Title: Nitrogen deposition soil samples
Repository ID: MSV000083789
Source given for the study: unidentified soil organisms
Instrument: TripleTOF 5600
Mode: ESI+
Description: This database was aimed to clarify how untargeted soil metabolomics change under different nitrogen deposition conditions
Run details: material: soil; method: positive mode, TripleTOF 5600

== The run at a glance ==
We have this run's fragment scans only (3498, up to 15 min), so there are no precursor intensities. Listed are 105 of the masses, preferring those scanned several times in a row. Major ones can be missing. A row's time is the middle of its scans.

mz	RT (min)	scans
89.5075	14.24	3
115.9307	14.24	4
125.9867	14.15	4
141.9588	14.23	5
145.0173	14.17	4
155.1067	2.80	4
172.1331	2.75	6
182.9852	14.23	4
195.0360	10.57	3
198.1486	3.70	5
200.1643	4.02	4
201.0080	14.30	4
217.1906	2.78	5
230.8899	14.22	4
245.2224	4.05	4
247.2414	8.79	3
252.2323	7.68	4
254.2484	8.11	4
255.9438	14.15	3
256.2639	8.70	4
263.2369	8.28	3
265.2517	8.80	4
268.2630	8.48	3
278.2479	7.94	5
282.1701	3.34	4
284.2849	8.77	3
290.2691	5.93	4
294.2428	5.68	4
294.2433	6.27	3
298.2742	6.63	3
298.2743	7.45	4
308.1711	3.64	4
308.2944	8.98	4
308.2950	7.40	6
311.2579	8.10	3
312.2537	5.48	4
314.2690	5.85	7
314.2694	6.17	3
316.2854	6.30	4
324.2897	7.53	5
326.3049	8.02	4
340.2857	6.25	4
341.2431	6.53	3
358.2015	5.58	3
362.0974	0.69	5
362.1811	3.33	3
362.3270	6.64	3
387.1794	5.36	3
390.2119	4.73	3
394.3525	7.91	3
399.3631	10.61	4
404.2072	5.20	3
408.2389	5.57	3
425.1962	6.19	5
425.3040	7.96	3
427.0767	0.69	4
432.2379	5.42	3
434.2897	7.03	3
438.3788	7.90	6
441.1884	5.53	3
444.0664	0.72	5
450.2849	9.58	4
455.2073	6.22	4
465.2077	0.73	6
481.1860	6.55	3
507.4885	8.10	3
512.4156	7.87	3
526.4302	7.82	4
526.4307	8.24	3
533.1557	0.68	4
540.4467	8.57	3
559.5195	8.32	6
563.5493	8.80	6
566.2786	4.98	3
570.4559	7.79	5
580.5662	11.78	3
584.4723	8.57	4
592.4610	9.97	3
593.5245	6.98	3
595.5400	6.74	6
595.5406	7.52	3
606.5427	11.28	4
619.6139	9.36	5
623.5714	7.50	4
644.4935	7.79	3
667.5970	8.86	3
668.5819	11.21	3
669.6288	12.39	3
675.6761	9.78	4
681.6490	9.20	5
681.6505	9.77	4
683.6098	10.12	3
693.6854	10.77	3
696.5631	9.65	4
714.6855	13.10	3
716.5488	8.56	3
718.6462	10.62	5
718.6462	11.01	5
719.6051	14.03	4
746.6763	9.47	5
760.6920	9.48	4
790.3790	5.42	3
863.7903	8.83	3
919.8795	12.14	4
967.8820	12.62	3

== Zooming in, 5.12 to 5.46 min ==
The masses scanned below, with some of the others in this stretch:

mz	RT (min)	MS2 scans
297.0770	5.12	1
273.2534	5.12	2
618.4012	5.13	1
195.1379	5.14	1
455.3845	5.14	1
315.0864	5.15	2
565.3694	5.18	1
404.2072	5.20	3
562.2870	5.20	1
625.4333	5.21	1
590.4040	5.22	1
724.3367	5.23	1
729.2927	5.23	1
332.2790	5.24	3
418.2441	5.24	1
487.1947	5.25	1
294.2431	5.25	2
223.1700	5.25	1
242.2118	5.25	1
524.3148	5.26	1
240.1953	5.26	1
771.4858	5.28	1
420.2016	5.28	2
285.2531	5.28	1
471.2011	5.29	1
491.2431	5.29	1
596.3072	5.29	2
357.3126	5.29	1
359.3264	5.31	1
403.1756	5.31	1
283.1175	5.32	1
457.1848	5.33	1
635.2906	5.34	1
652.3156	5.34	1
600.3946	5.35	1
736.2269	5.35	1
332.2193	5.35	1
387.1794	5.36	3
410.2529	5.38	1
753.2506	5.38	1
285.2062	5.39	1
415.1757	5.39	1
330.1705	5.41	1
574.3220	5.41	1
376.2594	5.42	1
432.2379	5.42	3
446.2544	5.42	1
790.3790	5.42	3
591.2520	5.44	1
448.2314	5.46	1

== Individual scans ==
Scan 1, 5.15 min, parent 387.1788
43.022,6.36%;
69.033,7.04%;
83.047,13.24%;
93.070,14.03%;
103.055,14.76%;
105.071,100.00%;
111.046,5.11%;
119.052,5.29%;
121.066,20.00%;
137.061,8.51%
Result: C22H27O6+; most likely C22H26O6 as [M+H]+. No structure assigned. (p = 0.89).
Structure candidates for C22H26O6 [M+H]+, most likely first:
  Cc1ccc(C2OC3COC(c4ccc(C)cc4)OC3C(C(O)CO)O2)cc1 0.51
  Cc1ccc(C2OCC(C3OC(c4ccc(C)cc4)OC3C(O)CO)O2)cc1 0.05
  Cc1ccc(C2OCC(C(O)C(O)C3COC(c4ccc(C)cc4)O3)O2)cc1 0.04
  not listed 0.40
Peak formulas, by exact mass:
  69.033 = C4H5O+
  93.070 = C7H9+
  103.055 = C8H7+
  105.071 = C8H9+
  121.066 = C8H9O+
  137.061 = C8H9O2+

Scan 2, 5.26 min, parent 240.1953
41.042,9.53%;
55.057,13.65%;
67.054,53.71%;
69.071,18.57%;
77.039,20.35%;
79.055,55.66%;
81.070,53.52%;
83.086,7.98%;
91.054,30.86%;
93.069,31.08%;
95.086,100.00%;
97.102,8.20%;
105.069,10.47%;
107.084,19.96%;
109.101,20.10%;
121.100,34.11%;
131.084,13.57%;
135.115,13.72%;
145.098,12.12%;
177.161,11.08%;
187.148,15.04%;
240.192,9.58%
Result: The ion is C14H26NO2+. (p = 0.99).
Peak formulas, by exact mass:
  67.054 = C5H7+
  69.071 = C5H9+
  77.039 = C6H5+
  79.055 = C6H7+
  81.070 = C6H9+
  83.086 = C6H11+
  91.054 = C7H7+
  93.069 = C7H9+
  95.086 = C7H11+
  97.102 = C7H13+
  105.069 = C8H9+
  107.084 = C8H11+
  109.101 = C8H13+
  121.100 = C9H13+
  187.148 = C14H19+

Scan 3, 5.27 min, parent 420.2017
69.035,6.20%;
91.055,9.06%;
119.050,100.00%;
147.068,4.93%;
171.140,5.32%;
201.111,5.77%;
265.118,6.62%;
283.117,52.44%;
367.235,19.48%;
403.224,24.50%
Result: C22H30NO7+; most likely C22H26O7 as [M+NH4]+. No structure assigned. (p = 0.85).
Peak formulas, by exact mass:
  91.055 = C7H7+
  119.050 = C8H7O+
  171.140 = C10H19O2+
  201.111 = C10H17O4+
  283.117 = C14H19O6+

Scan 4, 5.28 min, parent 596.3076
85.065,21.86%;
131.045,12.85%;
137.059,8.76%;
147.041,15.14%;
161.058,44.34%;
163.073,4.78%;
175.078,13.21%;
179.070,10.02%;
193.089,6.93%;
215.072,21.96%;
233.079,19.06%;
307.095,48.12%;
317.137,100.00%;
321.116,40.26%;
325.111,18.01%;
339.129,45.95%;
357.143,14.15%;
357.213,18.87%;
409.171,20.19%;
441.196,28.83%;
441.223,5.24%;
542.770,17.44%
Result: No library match. Tentative formulas, best first: C25H51NNaO11S+ 0.11.

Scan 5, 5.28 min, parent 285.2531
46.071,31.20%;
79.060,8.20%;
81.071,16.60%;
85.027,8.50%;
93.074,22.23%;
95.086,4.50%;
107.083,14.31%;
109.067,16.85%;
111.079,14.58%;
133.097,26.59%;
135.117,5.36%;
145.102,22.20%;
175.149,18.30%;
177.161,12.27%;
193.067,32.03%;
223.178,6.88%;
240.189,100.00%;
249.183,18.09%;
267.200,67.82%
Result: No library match. No confident formula. By mass alone: 81.071 C6H9+.

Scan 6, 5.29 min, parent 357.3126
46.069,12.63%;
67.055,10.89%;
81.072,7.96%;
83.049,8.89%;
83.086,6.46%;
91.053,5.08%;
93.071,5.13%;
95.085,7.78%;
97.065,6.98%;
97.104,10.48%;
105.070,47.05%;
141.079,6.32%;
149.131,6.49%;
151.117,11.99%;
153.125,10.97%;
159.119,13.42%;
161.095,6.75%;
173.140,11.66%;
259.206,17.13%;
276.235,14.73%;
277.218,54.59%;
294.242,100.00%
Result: Tentative composition C20H41N2O3+. The call may need more than this one scan. (p = 0.50).
Structure candidates for C20H40N2O3 [M+H]+, most likely first:
  carboxymethyl-dimethyl-[3-(tridecanoylamino)propyl]azanium, CCCCCCCCCCCCC(=O)NCCC[N+](C)(C)CC(=O)[O-] 0.15
  2,5-diaminopentanoic acid pentadecanoic acid, CCCCCCCCCCCCCCC(=O)NC(CCCN)C(=O)O 0.10
  not listed 0.75
Peak formulas, by exact mass:
  67.055 = C5H7+
  83.049 = C5H7O+
  83.086 = C6H11+
  91.053 = C7H7+
  93.071 = C7H9+
  95.085 = C7H11+
  97.065 = C6H9O+
  105.070 = C8H9+
  149.131 = C11H17+
  161.095 = C11H13O+
  276.235 = C18H30NO+
  294.242 = C18H32NO2+

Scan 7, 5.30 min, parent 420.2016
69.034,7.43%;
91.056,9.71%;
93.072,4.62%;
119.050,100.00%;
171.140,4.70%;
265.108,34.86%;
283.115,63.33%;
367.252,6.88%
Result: C22H30NO7+; most likely C22H26O7 as [M+NH4]+. No structure assigned. (p = 0.89).
Peak formulas, by exact mass:
  69.034 = C4H5O+
  91.056 = C7H7+
  93.072 = C7H9+
  119.050 = C8H7O+
  171.140 = C10H19O2+
  265.108 = C14H17O5+
  283.115 = C14H19O6+

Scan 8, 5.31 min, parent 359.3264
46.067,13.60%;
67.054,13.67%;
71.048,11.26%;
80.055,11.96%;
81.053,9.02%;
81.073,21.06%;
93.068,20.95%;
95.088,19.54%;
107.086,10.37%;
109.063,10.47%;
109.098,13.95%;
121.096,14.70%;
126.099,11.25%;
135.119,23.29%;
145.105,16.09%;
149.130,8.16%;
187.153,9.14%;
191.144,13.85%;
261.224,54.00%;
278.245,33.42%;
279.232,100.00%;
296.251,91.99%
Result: Tentative composition C20H43N2O3+. The call may need more than this one scan. Much of the strong signal is not assigned to this ion.

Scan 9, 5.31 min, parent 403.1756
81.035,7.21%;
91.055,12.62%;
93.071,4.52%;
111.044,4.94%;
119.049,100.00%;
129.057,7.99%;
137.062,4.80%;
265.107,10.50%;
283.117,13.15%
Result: Elutes with scan 3, and together they fit one molecule, C22H26O7, as [M+NH4]+ there and [M+H]+ here. That would make the ion C22H27O7+.
Peak formulas, by exact mass:
  81.035 = C5H5O+
  91.055 = C7H7+
  93.071 = C7H9+
  111.044 = C6H7O2+
  119.049 = C8H7O+
  265.107 = C14H17O5+
  283.117 = C14H19O6+

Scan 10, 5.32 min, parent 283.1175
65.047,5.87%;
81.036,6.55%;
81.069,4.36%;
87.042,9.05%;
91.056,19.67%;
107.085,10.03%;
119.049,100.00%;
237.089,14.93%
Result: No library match. Tentative formulas, best first: C15H15N4O2+ 0.09. Losses from the precursor: C6H8O6 to 107.085.

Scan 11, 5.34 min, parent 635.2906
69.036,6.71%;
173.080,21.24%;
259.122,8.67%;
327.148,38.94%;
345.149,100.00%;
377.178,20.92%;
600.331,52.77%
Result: C29H47O15+; most likely C29H46O15 as [M+H]+. No structure assigned. This ion alone may not settle the call. (p = 0.86).
Peak formulas, by exact mass:
  173.080 = C8H13O4+
  345.149 = C23H21O3+
  377.178 = C17H29O9+

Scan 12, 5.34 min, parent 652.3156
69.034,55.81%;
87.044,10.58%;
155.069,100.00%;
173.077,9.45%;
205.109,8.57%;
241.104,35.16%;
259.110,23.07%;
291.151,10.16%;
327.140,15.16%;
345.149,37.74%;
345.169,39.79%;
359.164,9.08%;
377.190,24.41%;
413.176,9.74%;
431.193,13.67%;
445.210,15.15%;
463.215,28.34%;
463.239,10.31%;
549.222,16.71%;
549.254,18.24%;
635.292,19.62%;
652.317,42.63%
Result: Elutes with scan 11, and the two masses fit one molecule, C29H46O15, as [M+H]+ there and [M+NH4]+ here. The ion is then C29H50NO15+.
Structure candidates for C29H46O15 [M+NH4]+, most likely first:
  COC(=O)CC(C)OC(=O)CC(C)OC(=O)CC(C)OC(=O)CC(C)OC(=O)CC(C)OC(=O)CC(C)OC(=O)CC(C)O (in silico) 0.12
  not listed 0.88
Peak formulas, by exact mass:
  69.034 = C4H5O+
  87.044 = C4H7O2+
  155.069 = C8H11O3+
  205.109 = C9H17O5+
  259.110 = C19H15O+
  327.140 = C23H19O2+
  345.149 = C23H21O3+
  345.169 = C20H25O5+
  431.193 = C20H31O10+
  445.210 = C21H33O10+
  463.215 = C21H35O11+
  463.239 = C18H39O13+
  549.222 = C24H37O14+
  549.254 = C25H41O13+
  635.292 = C29H47O15+
  652.317 = precursor

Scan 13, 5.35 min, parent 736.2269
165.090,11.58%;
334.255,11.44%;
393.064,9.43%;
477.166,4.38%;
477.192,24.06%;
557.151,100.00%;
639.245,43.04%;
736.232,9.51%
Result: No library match. Tentative formulas, best first: C28H43NNaO20+ 0.13.

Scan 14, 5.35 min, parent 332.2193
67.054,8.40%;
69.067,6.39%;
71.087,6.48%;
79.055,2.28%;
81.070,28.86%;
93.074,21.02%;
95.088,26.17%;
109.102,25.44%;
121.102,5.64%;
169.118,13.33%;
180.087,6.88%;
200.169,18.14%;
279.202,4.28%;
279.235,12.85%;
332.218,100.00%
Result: The ion is C18H31NNaO3+. This ion alone may not settle the call.

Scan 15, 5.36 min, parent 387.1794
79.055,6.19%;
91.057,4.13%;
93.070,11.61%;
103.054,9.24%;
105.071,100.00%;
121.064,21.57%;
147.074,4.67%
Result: C22H27O6+; most likely C22H26O6 as [M+H]+. No structure assigned. (p = 0.90).
Structure candidates for C22H26O6 [M+H]+, most likely first:
  Cc1ccc(C2OC3COC(c4ccc(C)cc4)OC3C(C(O)CO)O2)cc1 0.51
  Cc1ccc(C2OCC(C3OC(c4ccc(C)cc4)OC3C(O)CO)O2)cc1 0.05
  Cc1ccc(C2OCC(C(O)C(O)C3COC(c4ccc(C)cc4)O3)O2)cc1 0.04
  not listed 0.40
Peak formulas, by exact mass:
  79.055 = C6H7+
  93.070 = C7H9+
  103.054 = C8H7+
  105.071 = C8H9+
  121.064 = C8H9O+

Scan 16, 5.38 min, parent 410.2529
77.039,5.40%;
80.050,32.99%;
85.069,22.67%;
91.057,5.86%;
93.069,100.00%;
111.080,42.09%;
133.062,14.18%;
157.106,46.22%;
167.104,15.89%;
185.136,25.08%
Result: Tentative composition C22H36NO6+. (p = 0.51).
Peak formulas, by exact mass:
  77.039 = C6H5+
  93.069 = C7H9+
  111.080 = C7H11O+

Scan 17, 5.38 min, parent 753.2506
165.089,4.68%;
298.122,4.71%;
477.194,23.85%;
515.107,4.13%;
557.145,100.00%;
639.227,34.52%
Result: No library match. Tentative formulas, best first: C40H42NaO13+ 0.21.

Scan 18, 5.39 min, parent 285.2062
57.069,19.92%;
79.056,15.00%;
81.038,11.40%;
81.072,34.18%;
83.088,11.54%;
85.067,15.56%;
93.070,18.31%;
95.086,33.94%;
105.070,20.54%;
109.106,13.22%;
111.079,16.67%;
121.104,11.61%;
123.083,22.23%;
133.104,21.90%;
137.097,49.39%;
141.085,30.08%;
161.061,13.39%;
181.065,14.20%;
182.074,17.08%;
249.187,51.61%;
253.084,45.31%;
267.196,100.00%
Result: C16H29O4+; most likely C16H28O4 as [M+H]+. No structure assigned. (p = 0.81).
Peak formulas, by exact mass:
  57.069 = C4H9+
  79.056 = C6H7+
  93.070 = C7H9+
  95.086 = C7H11+
  105.070 = C8H9+
  137.097 = C9H13O+
  249.187 = C16H25O2+
  267.196 = C16H27O3+

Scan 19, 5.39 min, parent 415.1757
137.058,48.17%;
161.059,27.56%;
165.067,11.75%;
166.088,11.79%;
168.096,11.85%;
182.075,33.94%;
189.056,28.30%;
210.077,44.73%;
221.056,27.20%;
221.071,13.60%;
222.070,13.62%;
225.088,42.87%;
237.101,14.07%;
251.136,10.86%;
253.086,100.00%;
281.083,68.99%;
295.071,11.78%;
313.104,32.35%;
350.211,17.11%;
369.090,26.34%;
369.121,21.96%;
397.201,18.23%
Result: Tentative composition C23H27O7+. This scan alone may not settle the call.

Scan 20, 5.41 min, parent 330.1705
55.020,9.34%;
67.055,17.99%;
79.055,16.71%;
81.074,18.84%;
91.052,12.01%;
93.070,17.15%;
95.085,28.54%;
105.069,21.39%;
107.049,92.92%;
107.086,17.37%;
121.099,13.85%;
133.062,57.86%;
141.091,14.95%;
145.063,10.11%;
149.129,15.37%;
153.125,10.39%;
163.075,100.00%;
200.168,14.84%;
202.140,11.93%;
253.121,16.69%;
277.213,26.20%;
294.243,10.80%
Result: Likely c1cc(OCC2CO2)ccc1Cc1ccc(OCC2CO2)cc1 or a close isomer (C19H20O4, [M+NH4]+). (p = 0.76).
Structure candidates for C19H20O4 [M+NH4]+, most likely first:
  c1cc(OCC2CO2)ccc1Cc1ccc(OCC2CO2)cc1 0.42
  c1ccc(OCC2CO2)c(Cc2ccccc2OCC2CO2)c1 0.04
  not listed 0.54
Peak formulas, by exact mass:
  67.055 = C5H7+
  79.055 = C6H7+
  93.070 = C7H9+
  95.085 = C7H11+
  105.069 = C8H9+
  107.049 = C7H7O+
  107.086 = C8H11+
  141.091 = C8H13O2+
  163.075 = C10H11O2+
  253.121 = C17H17O2+

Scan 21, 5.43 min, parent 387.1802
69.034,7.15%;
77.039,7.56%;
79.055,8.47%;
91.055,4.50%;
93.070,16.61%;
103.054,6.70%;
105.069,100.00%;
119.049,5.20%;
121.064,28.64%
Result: C22H27O6+; most likely C22H26O6 as [M+H]+. No structure assigned. (p = 0.71).
Structure candidates for C22H26O6 [M+H]+, most likely first:
  Cc1ccc(C2OC3COC(c4ccc(C)cc4)OC3C(C(O)CO)O2)cc1 0.34
  Cc1ccccc1C1(C)OC2COC(c3ccccc3)OC2C(C(O)CO)O1 0.11
  Cc1ccc(C2OCC(C(O)C(O)C3COC(c4ccc(C)cc4)O3)O2)cc1 0.06
  CC1(c2ccccc2)OC2COC(C)(c3ccccc3)OC2C(C(O)CO)O1 0.05
  Cc1ccc(C2OCC(C3OC(c4ccc(C)cc4)OC3C(O)CO)O2)cc1 0.04
  not listed 0.40
Peak formulas, by exact mass:
  69.034 = C4H5O+
  77.039 = C6H5+
  79.055 = C6H7+
  91.055 = C7H7+
  93.070 = C7H9+
  103.054 = C8H7+
  105.069 = C8H9+
  119.049 = C8H7O+
  121.064 = C8H9O+

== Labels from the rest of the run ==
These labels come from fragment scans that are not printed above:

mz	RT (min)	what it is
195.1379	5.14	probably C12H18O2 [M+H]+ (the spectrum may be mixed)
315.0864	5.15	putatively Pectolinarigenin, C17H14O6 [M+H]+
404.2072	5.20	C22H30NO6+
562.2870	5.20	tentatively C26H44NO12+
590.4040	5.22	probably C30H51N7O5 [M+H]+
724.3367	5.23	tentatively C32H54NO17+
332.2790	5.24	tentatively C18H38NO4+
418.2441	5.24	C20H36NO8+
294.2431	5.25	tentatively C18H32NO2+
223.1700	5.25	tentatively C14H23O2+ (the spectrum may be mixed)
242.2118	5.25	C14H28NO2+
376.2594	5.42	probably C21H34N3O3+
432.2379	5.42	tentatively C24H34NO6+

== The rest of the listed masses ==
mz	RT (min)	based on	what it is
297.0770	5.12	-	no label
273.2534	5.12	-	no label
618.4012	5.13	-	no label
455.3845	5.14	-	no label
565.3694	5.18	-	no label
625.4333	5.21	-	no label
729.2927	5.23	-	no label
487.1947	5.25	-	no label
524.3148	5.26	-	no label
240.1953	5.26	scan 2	C14H26NO2+
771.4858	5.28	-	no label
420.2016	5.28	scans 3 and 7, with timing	probably [M+NH4]+ of the molecule that gives 403.1756 (C22H26O7)
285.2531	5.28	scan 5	no label
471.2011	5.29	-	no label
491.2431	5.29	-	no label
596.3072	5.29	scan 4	no label
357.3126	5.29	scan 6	tentatively C20H41N2O3+
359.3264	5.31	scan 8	tentatively C20H43N2O3+ (the spectrum may be mixed)
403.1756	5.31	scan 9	probably C22H26O7 [M+H]+
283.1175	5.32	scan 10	no label
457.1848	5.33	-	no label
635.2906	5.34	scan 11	probably C29H46O15 [M+H]+
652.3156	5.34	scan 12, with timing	probably [M+NH4]+ of the molecule that gives 635.2906 (C29H46O15)
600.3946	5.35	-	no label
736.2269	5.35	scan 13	no label
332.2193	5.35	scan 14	probably C18H31NNaO3+
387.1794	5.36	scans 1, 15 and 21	probably C22H26O6 [M+H]+
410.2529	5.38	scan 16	tentatively C22H36NO6+
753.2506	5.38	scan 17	no label
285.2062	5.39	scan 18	probably C16H28O4 [M+H]+
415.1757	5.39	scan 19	tentatively C23H27O7+
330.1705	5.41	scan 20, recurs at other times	likely c1cc(OCC2CO2)ccc1Cc1ccc(OCC2CO2)cc1 or an isomer, C19H20O4 [M+NH4]+, usually a lab contaminant (perhaps background, or a peak's tail)
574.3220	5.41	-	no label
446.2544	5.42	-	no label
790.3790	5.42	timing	probably [2M+NH4]+ of the molecule that gives 387.1794 (C22H26O6)
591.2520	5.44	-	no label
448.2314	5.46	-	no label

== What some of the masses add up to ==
- At 5.31 min, 2 masses probably come from one molecule, C22H26O7: 403.1756 [M+H]+ and 420.2016 [M+NH4]+.
- At 5.34 min, 2 masses probably come from one molecule, C29H46O15: 635.2906 [M+H]+ and 652.3156 [M+NH4]+.
- At 5.36 min, 2 masses probably come from one molecule, C22H26O6: 387.1794 [M+H]+ and 790.3790 [2M+NH4]+.